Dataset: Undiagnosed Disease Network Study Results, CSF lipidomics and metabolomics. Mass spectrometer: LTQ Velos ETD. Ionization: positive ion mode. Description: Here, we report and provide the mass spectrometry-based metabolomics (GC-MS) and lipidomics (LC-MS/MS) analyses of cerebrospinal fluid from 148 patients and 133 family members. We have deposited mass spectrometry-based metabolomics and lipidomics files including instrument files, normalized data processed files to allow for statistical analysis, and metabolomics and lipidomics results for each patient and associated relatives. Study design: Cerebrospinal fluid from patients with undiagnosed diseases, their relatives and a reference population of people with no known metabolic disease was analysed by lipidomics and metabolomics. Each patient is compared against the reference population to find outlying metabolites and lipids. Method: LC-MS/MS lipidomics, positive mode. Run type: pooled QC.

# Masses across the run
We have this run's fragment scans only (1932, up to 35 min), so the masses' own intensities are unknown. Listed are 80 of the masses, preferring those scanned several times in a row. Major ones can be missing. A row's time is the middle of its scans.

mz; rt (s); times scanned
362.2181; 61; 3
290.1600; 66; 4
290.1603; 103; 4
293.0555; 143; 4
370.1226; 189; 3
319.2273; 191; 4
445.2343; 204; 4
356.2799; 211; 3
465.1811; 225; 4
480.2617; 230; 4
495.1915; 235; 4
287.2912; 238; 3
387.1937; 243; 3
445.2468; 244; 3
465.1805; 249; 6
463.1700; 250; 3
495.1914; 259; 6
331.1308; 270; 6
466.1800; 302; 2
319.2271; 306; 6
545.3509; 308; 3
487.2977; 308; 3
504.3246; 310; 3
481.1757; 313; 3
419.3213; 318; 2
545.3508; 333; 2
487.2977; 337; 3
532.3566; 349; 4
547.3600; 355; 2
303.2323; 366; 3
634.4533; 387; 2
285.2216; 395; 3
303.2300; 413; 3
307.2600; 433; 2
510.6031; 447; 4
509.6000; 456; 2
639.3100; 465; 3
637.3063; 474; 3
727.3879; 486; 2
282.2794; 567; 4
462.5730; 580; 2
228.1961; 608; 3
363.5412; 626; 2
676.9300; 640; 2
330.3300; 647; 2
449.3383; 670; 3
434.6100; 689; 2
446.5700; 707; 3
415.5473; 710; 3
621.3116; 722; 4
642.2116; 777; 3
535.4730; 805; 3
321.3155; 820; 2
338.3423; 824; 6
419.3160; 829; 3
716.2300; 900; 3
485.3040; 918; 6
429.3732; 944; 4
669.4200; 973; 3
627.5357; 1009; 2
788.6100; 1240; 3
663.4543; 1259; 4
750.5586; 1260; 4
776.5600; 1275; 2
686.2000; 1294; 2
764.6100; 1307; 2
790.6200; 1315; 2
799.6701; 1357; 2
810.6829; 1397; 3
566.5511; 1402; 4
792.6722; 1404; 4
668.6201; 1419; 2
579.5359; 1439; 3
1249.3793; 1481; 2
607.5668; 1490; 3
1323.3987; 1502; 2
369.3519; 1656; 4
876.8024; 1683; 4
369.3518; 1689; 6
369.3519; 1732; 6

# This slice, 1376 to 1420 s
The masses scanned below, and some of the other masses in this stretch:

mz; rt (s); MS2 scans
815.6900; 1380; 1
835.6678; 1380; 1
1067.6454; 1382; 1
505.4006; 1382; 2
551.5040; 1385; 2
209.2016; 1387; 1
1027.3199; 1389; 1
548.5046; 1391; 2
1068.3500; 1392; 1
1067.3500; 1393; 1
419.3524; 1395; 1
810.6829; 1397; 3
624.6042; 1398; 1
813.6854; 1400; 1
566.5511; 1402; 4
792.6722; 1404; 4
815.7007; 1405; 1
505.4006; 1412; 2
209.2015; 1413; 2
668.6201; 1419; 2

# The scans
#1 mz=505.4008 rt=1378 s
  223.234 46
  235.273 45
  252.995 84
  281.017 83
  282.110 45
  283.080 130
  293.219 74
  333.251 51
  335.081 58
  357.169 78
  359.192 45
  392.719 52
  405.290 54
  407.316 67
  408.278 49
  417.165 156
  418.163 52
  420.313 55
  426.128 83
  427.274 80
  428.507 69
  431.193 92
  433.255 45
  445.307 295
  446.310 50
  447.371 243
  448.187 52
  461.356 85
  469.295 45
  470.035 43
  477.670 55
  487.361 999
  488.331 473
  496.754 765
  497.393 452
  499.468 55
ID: Tentative composition C30H53N2O4+. A better scan would help confirm this.

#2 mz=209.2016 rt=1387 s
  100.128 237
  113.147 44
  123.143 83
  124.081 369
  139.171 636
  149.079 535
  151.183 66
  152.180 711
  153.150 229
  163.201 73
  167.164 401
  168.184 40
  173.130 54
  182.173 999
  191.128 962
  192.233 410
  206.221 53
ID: Ion formula C13H25N2+; adduct and structure open. A better scan would help confirm this.

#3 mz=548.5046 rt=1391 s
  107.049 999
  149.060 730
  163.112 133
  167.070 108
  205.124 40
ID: Likely Irganox 1076, CCCCCCCCCCCCCCCCCCOC(=O)CCc1cc(C(C)(C)C)c(O)c(C(C)(C)C)c1 or a close isomer (C35H62O3, [M+NH4]+). Estimated probability 0.81. Likely class: Fatty Acyls.
Peaks: 107.049 C7H7O+; 149.060 C9H9O2+; 163.112 C11H15O+; 167.070 C9H11O3+

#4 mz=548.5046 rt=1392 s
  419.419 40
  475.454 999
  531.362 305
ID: Ion formula C35H66NO3+; adduct and structure open. A better scan would help confirm this.

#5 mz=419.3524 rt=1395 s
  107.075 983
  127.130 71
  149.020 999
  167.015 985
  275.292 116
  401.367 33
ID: Tentative composition C27H47O3+. A better scan would help confirm this. Much of the strong signal is not assigned to this ion.

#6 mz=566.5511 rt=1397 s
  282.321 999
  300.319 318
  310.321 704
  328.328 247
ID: Tentative composition C36H72NO3+. Much of the strong signal is not assigned to this ion.

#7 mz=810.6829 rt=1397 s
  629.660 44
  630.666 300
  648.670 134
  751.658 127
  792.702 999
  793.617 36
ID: Tentative composition C48H92NO8+. Much of the strong signal is not assigned to this ion.

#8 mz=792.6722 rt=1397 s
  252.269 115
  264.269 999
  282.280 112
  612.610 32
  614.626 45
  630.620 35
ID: Likely the lipid HexCer 42:2;O2 (C48H91NO8, [M+H-H2O]+). Estimated probability 0.73.
Peaks: 252.269 C17H34N+; 264.269 C18H34N+; 282.280 C18H36NO+; 614.626 C42H80NO+

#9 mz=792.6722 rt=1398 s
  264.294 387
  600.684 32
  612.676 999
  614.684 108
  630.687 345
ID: Ion formula C48H90NO7+; adduct and structure open. A better scan would help confirm this.

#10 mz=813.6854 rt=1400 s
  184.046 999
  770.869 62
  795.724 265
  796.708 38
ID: Tentative composition C47H94N2O6P+. A better scan would help confirm this.

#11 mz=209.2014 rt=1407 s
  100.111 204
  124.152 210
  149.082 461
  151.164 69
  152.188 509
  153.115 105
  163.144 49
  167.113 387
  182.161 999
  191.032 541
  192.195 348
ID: Ion formula C13H25N2+; adduct and structure open. A better scan would help confirm this.

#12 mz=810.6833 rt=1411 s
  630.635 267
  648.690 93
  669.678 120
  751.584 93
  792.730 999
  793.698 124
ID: Tentative composition C48H92NO8+. Much of the strong signal is not assigned to this ion.

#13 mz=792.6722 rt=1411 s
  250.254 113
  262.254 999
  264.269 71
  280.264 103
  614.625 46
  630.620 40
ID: Tentatively the lipid HexCer 42:2;O2 (C48H91NO8, [M+H-H2O]+). Estimated probability 0.61.
Peaks: 250.254 C17H32N+; 262.254 C18H32N+; 264.269 C18H34N+; 280.264 C18H34NO+; 614.625 C42H80NO+

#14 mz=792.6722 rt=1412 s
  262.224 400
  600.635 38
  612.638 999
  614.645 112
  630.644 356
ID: Ion formula C48H90NO7+; adduct and structure open. A better scan would help confirm this.

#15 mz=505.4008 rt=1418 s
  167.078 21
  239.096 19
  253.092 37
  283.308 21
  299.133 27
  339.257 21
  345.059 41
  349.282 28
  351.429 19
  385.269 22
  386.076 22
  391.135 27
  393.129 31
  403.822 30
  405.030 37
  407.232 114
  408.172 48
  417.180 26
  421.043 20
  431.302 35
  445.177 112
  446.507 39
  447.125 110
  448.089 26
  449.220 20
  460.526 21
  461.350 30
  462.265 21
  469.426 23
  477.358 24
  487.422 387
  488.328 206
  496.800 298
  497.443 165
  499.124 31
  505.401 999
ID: Tentative composition C30H53N2O4+. A better scan would help confirm this.

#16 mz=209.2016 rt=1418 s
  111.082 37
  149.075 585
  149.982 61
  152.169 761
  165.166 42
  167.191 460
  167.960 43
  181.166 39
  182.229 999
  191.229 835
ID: Ion formula C13H25N2+; adduct and structure open. A better scan would help confirm this.

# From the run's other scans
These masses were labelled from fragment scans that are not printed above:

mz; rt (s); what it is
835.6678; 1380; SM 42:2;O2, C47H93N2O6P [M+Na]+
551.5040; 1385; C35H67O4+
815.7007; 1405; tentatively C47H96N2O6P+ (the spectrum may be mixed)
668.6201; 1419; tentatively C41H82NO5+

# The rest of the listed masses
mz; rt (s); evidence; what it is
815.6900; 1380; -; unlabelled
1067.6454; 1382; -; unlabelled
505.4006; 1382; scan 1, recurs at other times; tentatively C30H53N2O4+ (perhaps background, or a peak's tail)
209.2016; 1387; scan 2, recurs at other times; probably C13H25N2+ (perhaps background, or a peak's tail)
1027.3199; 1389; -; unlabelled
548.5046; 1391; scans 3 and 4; likely Irganox 1076 or an isomer, C35H62O3 [M+NH4]+, usually a lab contaminant
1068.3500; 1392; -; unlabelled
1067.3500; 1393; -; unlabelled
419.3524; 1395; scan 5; tentatively C27H47O3+ (the spectrum may be mixed)
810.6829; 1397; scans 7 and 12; tentatively C48H92NO8+ (the spectrum may be mixed)
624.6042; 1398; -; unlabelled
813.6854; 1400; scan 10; tentatively C47H94N2O6P+
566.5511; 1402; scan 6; tentatively C36H72NO3+ (the spectrum may be mixed)
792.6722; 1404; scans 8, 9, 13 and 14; likely HexCer 42:2;O2, C48H91NO8 [M+H-H2O]+
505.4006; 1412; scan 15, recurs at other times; tentatively C30H53N2O4+ (perhaps background, or a peak's tail)
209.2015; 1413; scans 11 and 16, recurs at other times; probably C13H25N2+ (perhaps background, or a peak's tail)